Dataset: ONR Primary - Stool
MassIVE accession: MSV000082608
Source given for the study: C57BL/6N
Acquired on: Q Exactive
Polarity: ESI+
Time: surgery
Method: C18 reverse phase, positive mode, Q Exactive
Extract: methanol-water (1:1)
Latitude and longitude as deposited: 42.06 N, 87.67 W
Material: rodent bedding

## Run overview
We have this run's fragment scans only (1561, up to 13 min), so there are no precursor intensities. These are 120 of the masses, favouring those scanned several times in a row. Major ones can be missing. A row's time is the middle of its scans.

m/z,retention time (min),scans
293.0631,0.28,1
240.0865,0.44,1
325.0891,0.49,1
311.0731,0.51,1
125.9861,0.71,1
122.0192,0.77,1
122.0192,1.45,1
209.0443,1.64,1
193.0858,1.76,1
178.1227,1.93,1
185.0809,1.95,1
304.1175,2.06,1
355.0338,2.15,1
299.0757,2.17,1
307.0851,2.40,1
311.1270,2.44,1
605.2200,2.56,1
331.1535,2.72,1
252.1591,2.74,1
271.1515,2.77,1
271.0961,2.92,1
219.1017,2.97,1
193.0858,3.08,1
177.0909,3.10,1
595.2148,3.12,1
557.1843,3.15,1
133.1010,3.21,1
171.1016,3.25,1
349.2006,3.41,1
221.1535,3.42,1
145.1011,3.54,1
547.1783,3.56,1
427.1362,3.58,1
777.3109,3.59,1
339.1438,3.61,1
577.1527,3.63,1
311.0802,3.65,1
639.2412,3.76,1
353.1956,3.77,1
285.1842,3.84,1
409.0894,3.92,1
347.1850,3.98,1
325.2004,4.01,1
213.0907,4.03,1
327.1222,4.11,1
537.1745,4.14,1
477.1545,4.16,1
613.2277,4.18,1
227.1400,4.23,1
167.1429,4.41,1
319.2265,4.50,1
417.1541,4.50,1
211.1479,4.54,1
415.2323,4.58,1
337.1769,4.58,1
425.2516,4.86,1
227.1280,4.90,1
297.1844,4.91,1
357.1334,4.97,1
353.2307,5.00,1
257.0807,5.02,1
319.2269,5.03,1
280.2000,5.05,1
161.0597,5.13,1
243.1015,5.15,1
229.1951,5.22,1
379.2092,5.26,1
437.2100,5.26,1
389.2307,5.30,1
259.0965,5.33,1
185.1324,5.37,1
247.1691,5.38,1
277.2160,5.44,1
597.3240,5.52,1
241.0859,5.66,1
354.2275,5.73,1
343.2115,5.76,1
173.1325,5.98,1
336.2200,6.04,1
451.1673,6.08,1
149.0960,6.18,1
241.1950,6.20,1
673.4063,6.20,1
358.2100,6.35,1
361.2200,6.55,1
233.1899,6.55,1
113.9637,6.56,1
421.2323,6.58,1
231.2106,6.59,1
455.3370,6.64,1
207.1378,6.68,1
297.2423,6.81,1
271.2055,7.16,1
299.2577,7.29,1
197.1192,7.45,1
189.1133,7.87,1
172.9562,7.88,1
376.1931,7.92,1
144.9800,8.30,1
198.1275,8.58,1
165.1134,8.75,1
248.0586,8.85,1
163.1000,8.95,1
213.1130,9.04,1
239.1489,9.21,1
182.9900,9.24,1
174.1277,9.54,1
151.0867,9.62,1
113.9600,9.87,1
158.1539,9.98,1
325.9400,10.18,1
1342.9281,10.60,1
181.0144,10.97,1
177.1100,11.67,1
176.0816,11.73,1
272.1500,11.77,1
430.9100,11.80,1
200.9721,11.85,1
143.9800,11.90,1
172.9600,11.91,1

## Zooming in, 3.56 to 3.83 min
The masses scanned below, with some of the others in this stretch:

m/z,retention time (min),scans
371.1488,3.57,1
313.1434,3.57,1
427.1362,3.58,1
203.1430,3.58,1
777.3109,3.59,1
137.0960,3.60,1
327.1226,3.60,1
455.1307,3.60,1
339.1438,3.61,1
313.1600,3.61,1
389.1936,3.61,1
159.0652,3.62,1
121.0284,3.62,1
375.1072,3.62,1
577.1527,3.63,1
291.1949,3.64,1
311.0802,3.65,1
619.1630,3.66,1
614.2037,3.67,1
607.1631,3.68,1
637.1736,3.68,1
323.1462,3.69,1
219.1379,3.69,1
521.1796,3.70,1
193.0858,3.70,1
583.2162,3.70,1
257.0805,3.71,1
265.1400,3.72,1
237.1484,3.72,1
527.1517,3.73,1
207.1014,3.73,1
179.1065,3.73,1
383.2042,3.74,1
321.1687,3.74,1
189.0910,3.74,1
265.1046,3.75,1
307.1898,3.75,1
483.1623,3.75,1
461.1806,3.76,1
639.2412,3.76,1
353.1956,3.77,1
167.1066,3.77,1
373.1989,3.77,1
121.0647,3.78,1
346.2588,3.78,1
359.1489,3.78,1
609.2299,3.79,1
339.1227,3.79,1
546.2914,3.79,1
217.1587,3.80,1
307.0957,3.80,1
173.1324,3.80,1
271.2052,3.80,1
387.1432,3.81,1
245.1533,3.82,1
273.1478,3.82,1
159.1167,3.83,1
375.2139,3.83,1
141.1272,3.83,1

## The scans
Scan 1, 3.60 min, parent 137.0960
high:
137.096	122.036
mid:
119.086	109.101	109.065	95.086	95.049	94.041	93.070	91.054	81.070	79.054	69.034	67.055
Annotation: The ion is C9H13O+. (p = 1.00).
Fragment ions:
  m/z 67.055 C5H7+ (loss of C4H6O)
  m/z 69.034 C4H5O+ (loss of C5H8)
  m/z 79.054 C6H7+ (loss of C3H6O)
  m/z 81.070 C6H9+ (loss of C3H4O)
  m/z 91.054 C7H7+ (loss of C2H6O)
  m/z 93.070 C7H9+ (loss of C2H4O)
  m/z 94.041 C6H6O+•
  m/z 95.049 C6H7O+ (loss of C3H6)
  m/z 95.086 C7H11+ (loss of C2H2O)
  m/z 109.065 C7H9O+ (loss of C2H4)
  m/z 109.101 C8H13+ (loss of CO)
  m/z 119.086 C9H11+ (loss of H2O)
  m/z 137.096 C9H13O+ (precursor)

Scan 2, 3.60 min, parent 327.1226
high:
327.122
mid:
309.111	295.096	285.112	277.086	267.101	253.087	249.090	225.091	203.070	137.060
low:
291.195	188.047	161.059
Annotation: The ion is C19H19O5+. (p = 1.00).
Fragment ions:
  m/z 137.060 C8H9O2+
  m/z 161.059 C10H9O2+
  m/z 188.047 C11H8O3+•
  m/z 203.070 C12H11O3+
  m/z 225.091 C15H13O2+
  m/z 249.090 C17H13O2+ (loss of C2H6O3)
  m/z 253.087 C16H13O3+ (loss of C3H6O2)
  m/z 267.101 C17H15O3+ (loss of C2H4O2)
  m/z 277.086 C18H13O3+
  m/z 285.112 C17H17O4+ (loss of C2H2O)
  m/z 295.096 C18H15O4+ (loss of CH4O)
  m/z 309.111 C19H17O4+ (loss of H2O)
  m/z 327.122 C19H19O5+ (precursor)

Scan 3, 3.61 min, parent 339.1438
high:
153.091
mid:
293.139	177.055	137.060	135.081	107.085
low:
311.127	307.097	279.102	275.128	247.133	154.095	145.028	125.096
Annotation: Ion C17H23O7+, likely [M+H]+ of C17H22O7; structure open. (p = 0.86).
Fragment ions:
  m/z 107.085 C8H11+
  m/z 125.096 C8H13O+
  m/z 135.081 C9H11O+
  m/z 137.060 C8H9O2+
  m/z 145.028 C9H5O2+
  m/z 153.091 C9H13O2+
  m/z 177.055 C10H9O3+
  m/z 293.139 C16H21O5+ (loss of CH2O2)

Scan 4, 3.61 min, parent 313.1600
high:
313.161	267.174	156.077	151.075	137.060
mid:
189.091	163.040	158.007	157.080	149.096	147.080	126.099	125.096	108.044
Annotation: Low-mass fragments fit 156.077 C6H10N3O2+, 151.075 C9H11O2+, 149.096 C10H13O+, 137.060 C8H9O2+, 125.096 C8H13O+, 108.044 C6H6NO+.

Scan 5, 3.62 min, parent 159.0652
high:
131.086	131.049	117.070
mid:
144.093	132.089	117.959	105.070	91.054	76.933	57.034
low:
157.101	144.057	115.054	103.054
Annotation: Tentative composition C7H11O4+. A better scan would help confirm this.

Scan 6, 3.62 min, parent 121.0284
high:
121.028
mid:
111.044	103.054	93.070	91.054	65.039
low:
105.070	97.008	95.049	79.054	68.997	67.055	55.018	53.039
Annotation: The ion is C7H5O2+.

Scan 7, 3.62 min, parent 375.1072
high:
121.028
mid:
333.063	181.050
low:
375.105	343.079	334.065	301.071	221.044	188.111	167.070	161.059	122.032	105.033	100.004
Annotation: Tentative composition C19H19O8+. (p = 0.81).
Fragment ions:
  m/z 121.028 C7H5O2+
  m/z 181.050 C9H9O4+
  m/z 375.105 C19H19O8+ (precursor)

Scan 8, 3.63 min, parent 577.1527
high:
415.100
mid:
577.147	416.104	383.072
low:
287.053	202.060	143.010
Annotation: Tentative composition C25H30NaO14+. (p = 0.88).
Fragment ions:
  m/z 415.100 C19H20NaO9+
  m/z 577.147 C25H30NaO14+ (precursor)

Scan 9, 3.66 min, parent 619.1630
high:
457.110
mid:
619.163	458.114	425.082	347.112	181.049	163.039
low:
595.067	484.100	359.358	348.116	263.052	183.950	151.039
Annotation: Ion C27H32NaO15+, likely [M+Na]+ of C27H32O15; structure open. (p = 0.75).
Fragment ions:
  m/z 151.039 C8H7O3+
  m/z 163.039 C9H7O3+
  m/z 181.049 C9H9O4+
  m/z 263.052 C11H12NaO6+
  m/z 347.112 C18H19O7+
  m/z 457.110 C21H22NaO10+
  m/z 619.163 C27H32NaO15+ (precursor)

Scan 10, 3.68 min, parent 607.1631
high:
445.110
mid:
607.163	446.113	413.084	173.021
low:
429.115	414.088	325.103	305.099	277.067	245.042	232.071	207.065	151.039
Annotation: Ion C26H32NaO15+, likely [M+Na]+ of C26H32O15; structure open. (p = 1.00).
Structure candidates for C26H32O15 [M+Na]+, most likely first:
  0.06 COC(=O)C1=COC(OC2OC(CO)C(O)C(O)C2O)C2C(CO)C(O)C(OC(=O)C=Cc3ccc(O)c(O)c3)C12
  0.05 COC(=O)C1=COC(OC2OC(OC)C(O)C(O)C2O)C2C(CO)C(O)C(OC(=O)C=Cc3ccc(O)c(O)c3)C12
  0.89 not listed
Fragment ions:
  m/z 151.039 C8H7O3+
  m/z 173.021 C8H6NaO3+
  m/z 413.084 C19H18NaO9+
  m/z 445.110 C20H22NaO10+
  m/z 607.163 C26H32NaO15+ (precursor)

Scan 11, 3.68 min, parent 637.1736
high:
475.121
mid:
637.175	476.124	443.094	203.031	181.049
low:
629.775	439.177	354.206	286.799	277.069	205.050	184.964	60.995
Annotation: Ion C27H34NaO16+, likely [M+Na]+ of C27H34O16; structure open. (p = 0.97).
Fragment ions:
  m/z 181.049 C9H9O4+
  m/z 203.031 C9H8NaO4+
  m/z 443.094 C20H20NaO10+
  m/z 475.121 C21H24NaO11+
  m/z 637.175 C27H34NaO16+ (precursor)

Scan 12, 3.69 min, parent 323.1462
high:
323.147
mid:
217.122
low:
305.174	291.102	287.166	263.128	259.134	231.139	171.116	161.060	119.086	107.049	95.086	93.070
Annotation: Tentative composition C15H24NaO6+. (p = 0.57).
Fragment ions:
  m/z 93.070 C7H9+
  m/z 95.086 C7H11+
  m/z 107.049 C7H7O+
  m/z 119.086 C9H11+
  m/z 161.060 C10H9O2+
  m/z 171.116 C13H15+
  m/z 217.122 C14H17O2+
  m/z 231.139 C15H19O2+
  m/z 263.128 C15H19O4+
  m/z 323.147 C15H24NaO6+ (precursor)

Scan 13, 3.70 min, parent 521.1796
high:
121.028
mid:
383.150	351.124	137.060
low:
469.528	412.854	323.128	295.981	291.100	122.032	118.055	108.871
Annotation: Ion C29H29O9+, likely [M+H]+ of C29H28O9; structure open. (p = 0.70).
Fragment ions:
  m/z 121.028 C7H5O2+
  m/z 137.060 C8H9O2+
  m/z 323.128 C20H19O4+
  m/z 351.124 C21H19O5+
  m/z 383.150 C22H23O6+

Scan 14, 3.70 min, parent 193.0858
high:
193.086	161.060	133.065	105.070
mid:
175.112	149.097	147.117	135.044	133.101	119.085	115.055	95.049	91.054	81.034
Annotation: The ion is C11H13O3+. (p = 1.00).
Fragment ions:
  m/z 81.034 C5H5O+
  m/z 91.054 C7H7+
  m/z 95.049 C6H7O+ (loss of C5H6O2)
  m/z 105.070 C8H9+ (loss of C3H4O3)
  m/z 115.055 C9H7+ (loss of C2H6O3)
  m/z 119.085 C9H11+ (loss of C2H2O3)
  m/z 133.065 C9H9O+ (loss of C2H4O2)
  m/z 135.044 C8H7O2+ (loss of C3H6O)
  m/z 149.097 C10H13O+ (loss of CO2)
  m/z 161.060 C10H9O2+ (loss of CH4O)
  m/z 193.086 C11H13O3+ (precursor)

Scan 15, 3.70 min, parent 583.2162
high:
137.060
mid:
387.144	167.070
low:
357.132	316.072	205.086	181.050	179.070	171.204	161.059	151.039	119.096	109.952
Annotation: The ion is C31H35O11+. (p = 0.97). Likely class: Furanoid lignans.
Fragment ions:
  m/z 137.060 C8H9O2+
  m/z 151.039 C8H7O3+
  m/z 161.059 C10H9O2+
  m/z 167.070 C9H11O3+
  m/z 179.070 C10H11O3+
  m/z 181.050 C9H9O4+
  m/z 205.086 C12H13O3+
  m/z 387.144 C21H23O7+

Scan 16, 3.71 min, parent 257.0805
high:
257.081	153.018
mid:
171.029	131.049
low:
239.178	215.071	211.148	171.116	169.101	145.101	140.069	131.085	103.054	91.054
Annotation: Ion C15H13O4+, likely [M+H]+ of C15H12O4; structure open. (p = 0.98).
Structure candidates for C15H12O4 [M+H]+, most likely first:
  0.24 Pinocembrin, O=C1CC(c2ccccc2)Oc2cc(O)cc(O)c21
  0.08 Pinocembrin chalcone, O=C(C=Cc1ccccc1)c1c(O)cc(O)cc1O
  0.68 not listed
Fragment ions:
  m/z 91.054 C7H7+
  m/z 103.054 C8H7+
  m/z 131.049 C9H7O+
  m/z 153.018 C7H5O4+
  m/z 169.101 C13H13+ (loss of C2O4)
  m/z 215.071 C13H11O3+ (loss of C2H2O)
  m/z 257.081 C15H13O4+ (precursor)

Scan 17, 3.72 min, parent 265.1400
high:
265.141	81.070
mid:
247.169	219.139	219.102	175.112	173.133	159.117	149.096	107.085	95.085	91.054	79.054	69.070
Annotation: Tentative composition C10H21N2O6+. May be an in-source fragment.

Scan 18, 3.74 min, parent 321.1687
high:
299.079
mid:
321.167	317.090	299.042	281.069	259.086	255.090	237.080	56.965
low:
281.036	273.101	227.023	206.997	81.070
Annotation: Tentative composition C18H25O5+. A better scan would help confirm this. Much of the strong signal is not assigned to this ion.

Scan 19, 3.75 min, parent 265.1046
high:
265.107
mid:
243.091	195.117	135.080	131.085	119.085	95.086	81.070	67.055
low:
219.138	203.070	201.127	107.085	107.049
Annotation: Low-mass fragments fit 135.080 C9H11O+, 119.085 C9H11+, 107.085 C8H11+, 107.049 C7H7O+, 95.086 C7H11+, 81.070 C6H9+, 67.055 C5H7+. Tentative formulas, best first: C18H17S+ 0.15.

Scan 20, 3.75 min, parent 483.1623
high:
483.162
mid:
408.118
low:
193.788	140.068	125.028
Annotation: Ion C24H28NaO9+, likely [M+Na]+ of C24H28O9; structure open. This ion alone may not settle the call. (p = 0.82).
Fragment ions:
  m/z 408.118 C21H21NaO7+•
  m/z 483.162 C24H28NaO9+ (precursor)

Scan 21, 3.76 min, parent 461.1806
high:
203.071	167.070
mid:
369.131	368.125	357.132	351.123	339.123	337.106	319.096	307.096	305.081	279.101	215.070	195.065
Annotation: Appears at about the same time as scan 20, and together they fit one molecule, C24H28O9, as [M+Na]+ there and [M+H]+ here. So this ion is probably C24H29O9+.
Fragment ions:
  m/z 167.070 C9H11O3+
  m/z 195.065 C10H11O4+
  m/z 203.071 C12H11O3+
  m/z 215.070 C13H11O3+
  m/z 279.101 C18H15O3+
  m/z 339.123 C20H19O5+
  m/z 351.123 C21H19O5+
  m/z 368.125 C21H20O6+•

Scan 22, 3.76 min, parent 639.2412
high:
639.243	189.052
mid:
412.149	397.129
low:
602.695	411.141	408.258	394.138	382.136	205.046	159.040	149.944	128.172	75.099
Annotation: Ion C32H40NaO12+, likely [M+Na]+ of C32H40O12; structure open. A better scan would help confirm this. (p = 0.92).
Structure candidates for C32H40O12 [M+Na]+, most likely first:
  0.15 COc1cc(C(O)C(CO)Oc2c(OC)cc(C3Oc4c(OC)cc(CCCO)cc4C3CO)cc2OC)cc(OC)c1O (in silico)
  0.85 not listed
Fragment ions:
  m/z 189.052 C9H10NaO3+
  m/z 394.138 C21H23NaO6+•
  m/z 397.129 C22H21O7+
  m/z 411.141 C21H24NaO7+
  m/z 412.149 C21H25NaO7+•
  m/z 639.243 C32H40NaO12+ (precursor)

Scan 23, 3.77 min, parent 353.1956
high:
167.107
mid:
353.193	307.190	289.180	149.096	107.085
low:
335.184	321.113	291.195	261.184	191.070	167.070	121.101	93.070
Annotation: Ion C19H29O6+, likely [M+H]+ of C19H28O6; structure open. (p = 0.85).
Fragment ions:
  m/z 93.070 C7H9+
  m/z 107.085 C8H11+
  m/z 121.101 C9H13+
  m/z 149.096 C10H13O+
  m/z 167.070 C9H11O3+
  m/z 167.107 C10H15O2+
  m/z 191.070 C11H11O3+
  m/z 289.180 C18H25O3+ (loss of CH2O2 + H2O)
  m/z 291.195 C18H27O3+ (loss of CH2O3)
  m/z 307.190 C18H27O4+ (loss of CH2O2)
  m/z 353.193 C19H29O6+ (precursor)

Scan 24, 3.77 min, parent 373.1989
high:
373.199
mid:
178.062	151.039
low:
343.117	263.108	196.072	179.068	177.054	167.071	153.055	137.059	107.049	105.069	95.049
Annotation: Ion C20H30NaO5+, likely [M+Na]+ of C20H30O5; structure open. (p = 0.78).
Fragment ions:
  m/z 95.049 C6H7O+
  m/z 105.069 C8H9+
  m/z 107.049 C7H7O+
  m/z 137.059 C8H9O2+
  m/z 151.039 C8H7O3+
  m/z 153.055 C8H9O3+
  m/z 167.071 C9H11O3+
  m/z 177.054 C10H9O3+
  m/z 178.062 C10H10O3+•
  m/z 196.072 C10H12O4+•
  m/z 373.199 C20H30NaO5+ (precursor)

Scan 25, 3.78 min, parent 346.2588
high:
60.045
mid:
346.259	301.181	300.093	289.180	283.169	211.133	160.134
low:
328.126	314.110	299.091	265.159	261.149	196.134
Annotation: Tentative composition C18H36NO5+. (p = 0.55).
Fragment ions:
  m/z 60.045 C2H6NO+
  m/z 160.134 C8H18NO2+
  m/z 346.259 C18H36NO5+ (precursor)

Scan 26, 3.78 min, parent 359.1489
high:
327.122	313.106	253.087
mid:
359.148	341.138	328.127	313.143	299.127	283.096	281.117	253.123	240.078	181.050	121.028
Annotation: Ion C20H23O6+, likely [M+H]+ of C20H22O6; structure open. (p = 0.99). Likely class: 2-arylbenzofuran flavonoids.
Structure candidates for C20H22O6 [M+H]+, most likely first:
  0.49 COc1cc(-c2cc3cc(CCCO)cc(OC)c3o2)cc(OC)c1O
  0.51 not listed
Fragment ions:
  m/z 121.028 C7H5O2+
  m/z 181.050 C9H9O4+
  m/z 240.078 C15H12O3+•
  m/z 253.087 C16H13O3+
  m/z 253.123 C17H17O2+
  m/z 281.117 C18H17O3+ (loss of C2H6O3)
  m/z 283.096 C17H15O4+ (loss of C3H8O2)
  m/z 299.127 C18H19O4+ (loss of C2H4O2)
  m/z 313.106 C18H17O5+ (loss of C2H6O)
  m/z 313.143 C19H21O4+ (loss of CH2O2)
  m/z 327.122 C19H19O5+ (loss of CH4O)
  m/z 341.138 C20H21O5+ (loss of H2O)
  m/z 359.148 C20H23O6+ (precursor)

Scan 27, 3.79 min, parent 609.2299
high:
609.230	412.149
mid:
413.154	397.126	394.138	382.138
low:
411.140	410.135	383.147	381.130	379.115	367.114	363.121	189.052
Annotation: Tentatively COc1cc(C(O)C(CO)Oc2c(OC)cc(C3Oc4c(OC)cc(CCCO)cc4C3CO)cc2OC)ccc1O (C31H38O11, [M+Na]+). (p = 0.57). Likely class: 2-arylbenzofuran flavonoids.
Structure candidates for C31H38O11 [M+Na]+, most likely first:
  0.57 COc1cc(C(O)C(CO)Oc2c(OC)cc(C3Oc4c(OC)cc(CCCO)cc4C3CO)cc2OC)ccc1O
  0.09 COc1cc(CC2COC(c3cc(OC)c(OC(CO)C(O)c4ccc(O)c(OC)c4)c(OC)c3)C2CO)ccc1O
  0.06 COc1ccc(C(O)C(CO)Oc2c(OC)cc(C3Oc4c(OC)cc(CCCO)cc4C3CO)cc2OC)cc1O
  0.05 COc1cc(C(O)C(CO)Oc2c(OC)cc(C3OC(CO)c4cc(CCCO)cc(OC)c43)cc2OC)ccc1O
  0.23 not listed
Fragment ions:
  m/z 189.052 C9H10NaO3+
  m/z 363.121 C20H20NaO5+
  m/z 367.114 C19H20NaO6+
  m/z 379.115 C20H20NaO6+
  m/z 381.130 C20H22NaO6+
  m/z 382.138 C20H23NaO6+•
  m/z 383.147 C20H24NaO6+
  m/z 394.138 C21H23NaO6+•
  m/z 397.126 C20H22NaO7+
  m/z 412.149 C21H25NaO7+•
  m/z 609.230 C31H38NaO11+ (precursor)

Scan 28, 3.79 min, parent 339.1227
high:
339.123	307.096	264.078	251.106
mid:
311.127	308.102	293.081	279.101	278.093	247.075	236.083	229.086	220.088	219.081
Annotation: The ion is C20H19O5+. (p = 1.00).
Fragment ions:
  m/z 219.081 C16H11O+
  m/z 220.088 C16H12O+•
  m/z 229.086 C14H13O3+
  m/z 236.083 C16H12O2+•
  m/z 247.075 C17H11O2+ (loss of C3H8O3)
  m/z 251.106 C17H15O2+ (loss of C3H4O3)
  m/z 264.078 C17H12O3+•
  m/z 278.093 C18H14O3+•
  m/z 279.101 C18H15O3+ (loss of C2H4O2)
  m/z 293.081 C18H13O4+ (loss of C2H6O)
  m/z 307.096 C19H15O4+ (loss of CH4O)
  m/z 311.127 C19H19O4+ (loss of CO)
  m/z 339.123 C20H19O5+ (precursor)

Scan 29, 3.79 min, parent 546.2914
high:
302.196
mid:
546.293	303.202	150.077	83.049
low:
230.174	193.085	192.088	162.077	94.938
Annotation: Low-mass fragments fit 162.077 C7H8N5+, 150.077 C6H8N5+, 83.049 C5H7O+.

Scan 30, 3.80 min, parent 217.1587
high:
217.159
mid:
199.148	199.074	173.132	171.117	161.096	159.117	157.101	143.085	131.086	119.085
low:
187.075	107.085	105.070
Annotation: The ion is C15H21O+. (p = 1.00).
Fragment ions:
  m/z 105.070 C8H9+
  m/z 107.085 C8H11+
  m/z 119.085 C9H11+ (loss of C6H10O)
  m/z 131.086 C10H11+ (loss of C5H10O)
  m/z 143.085 C11H11+ (loss of C4H10O)
  m/z 157.101 C12H13+ (loss of C3H8O)
  m/z 159.117 C12H15+ (loss of C3H6O)
  m/z 161.096 C11H13O+ (loss of C4H8)
  m/z 171.117 C13H15+ (loss of C2H6O)
  m/z 173.132 C13H17+ (loss of C2H4O)
  m/z 199.148 C15H19+ (loss of H2O)
  m/z 217.159 C15H21O+ (precursor)

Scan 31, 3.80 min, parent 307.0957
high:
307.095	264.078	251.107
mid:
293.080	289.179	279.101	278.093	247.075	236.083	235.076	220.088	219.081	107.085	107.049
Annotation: Tentative composition C19H15O4+. (p = 0.90).
Fragment ions:
  m/z 107.049 C7H7O+
  m/z 219.081 C16H11O+ (loss of C3H4O3)
  m/z 220.088 C16H12O+•
  m/z 235.076 C16H11O2+ (loss of C3H4O2)
  m/z 236.083 C16H12O2+•
  m/z 247.075 C17H11O2+ (loss of C2H4O2)
  m/z 251.107 C17H15O2+ (loss of C2O2)
  m/z 264.078 C17H12O3+•
  m/z 278.093 C18H14O3+•
  m/z 293.080 C18H13O4+ (loss of CH2)
  m/z 307.095 C19H15O4+ (precursor)

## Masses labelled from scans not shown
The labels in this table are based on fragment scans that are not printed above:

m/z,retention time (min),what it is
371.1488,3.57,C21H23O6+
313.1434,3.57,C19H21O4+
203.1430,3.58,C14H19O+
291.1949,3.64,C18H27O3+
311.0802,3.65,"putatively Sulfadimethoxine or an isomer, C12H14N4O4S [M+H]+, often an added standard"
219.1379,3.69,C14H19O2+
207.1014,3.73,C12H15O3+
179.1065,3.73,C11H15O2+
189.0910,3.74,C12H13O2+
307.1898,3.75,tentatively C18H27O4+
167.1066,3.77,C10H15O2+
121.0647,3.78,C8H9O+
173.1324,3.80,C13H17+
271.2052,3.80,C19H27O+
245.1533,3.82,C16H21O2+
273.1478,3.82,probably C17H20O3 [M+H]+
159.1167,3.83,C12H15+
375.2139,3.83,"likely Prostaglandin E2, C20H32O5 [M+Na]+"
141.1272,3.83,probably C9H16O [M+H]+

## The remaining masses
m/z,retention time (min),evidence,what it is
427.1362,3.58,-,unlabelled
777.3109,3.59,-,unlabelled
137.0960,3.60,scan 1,C9H13O+
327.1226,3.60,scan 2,C19H19O5+
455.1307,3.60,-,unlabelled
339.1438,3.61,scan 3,probably C17H22O7 [M+H]+
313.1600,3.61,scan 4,unlabelled
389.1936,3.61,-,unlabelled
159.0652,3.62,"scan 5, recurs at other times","tentatively C7H11O4+ (perhaps background, or a peak's tail)"
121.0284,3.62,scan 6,probably C7H5O2+
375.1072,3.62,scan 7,tentatively C19H19O8+
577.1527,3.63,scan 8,tentatively C25H30NaO14+
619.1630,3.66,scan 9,probably C27H32O15 [M+Na]+
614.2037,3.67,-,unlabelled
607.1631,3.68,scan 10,probably C26H32O15 [M+Na]+
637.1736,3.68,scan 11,probably C27H34O16 [M+Na]+
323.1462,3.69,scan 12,tentatively C15H24NaO6+
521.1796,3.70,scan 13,probably C29H28O9 [M+H]+
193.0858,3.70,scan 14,C11H13O3+
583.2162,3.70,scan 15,C31H35O11+
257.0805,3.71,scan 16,probably C15H12O4 [M+H]+
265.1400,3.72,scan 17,tentatively C10H21N2O6+
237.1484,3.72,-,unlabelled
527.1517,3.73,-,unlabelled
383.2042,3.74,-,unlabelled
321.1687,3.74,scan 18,tentatively C18H25O5+ (the spectrum may be mixed)
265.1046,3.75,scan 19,unlabelled
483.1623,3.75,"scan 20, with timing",probably [M+Na]+ of the molecule that gives 461.1806 (C24H28O9)
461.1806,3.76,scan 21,probably C24H28O9 [M+H]+
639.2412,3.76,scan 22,probably C32H40O12 [M+Na]+
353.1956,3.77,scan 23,probably C19H28O6 [M+H]+
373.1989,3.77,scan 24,probably C20H30O5 [M+Na]+
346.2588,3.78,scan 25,tentatively C18H36NO5+
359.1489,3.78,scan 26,probably C20H22O6 [M+H]+
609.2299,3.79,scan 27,"tentatively COc1cc(C(O)C(CO)Oc2c(OC)cc(C3Oc4c(OC)cc(CCCO)cc4C3CO)cc2OC)ccc1O, C31H38O11 [M+Na]+"
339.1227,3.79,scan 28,C20H19O5+
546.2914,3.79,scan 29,unlabelled
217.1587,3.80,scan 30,C15H21O+
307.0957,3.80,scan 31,tentatively C19H15O4+
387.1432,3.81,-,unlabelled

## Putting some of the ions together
- At 3.76 min, 2 masses probably come from one molecule, C24H28O9: 461.1806 [M+H]+ and 483.1623 [M+Na]+.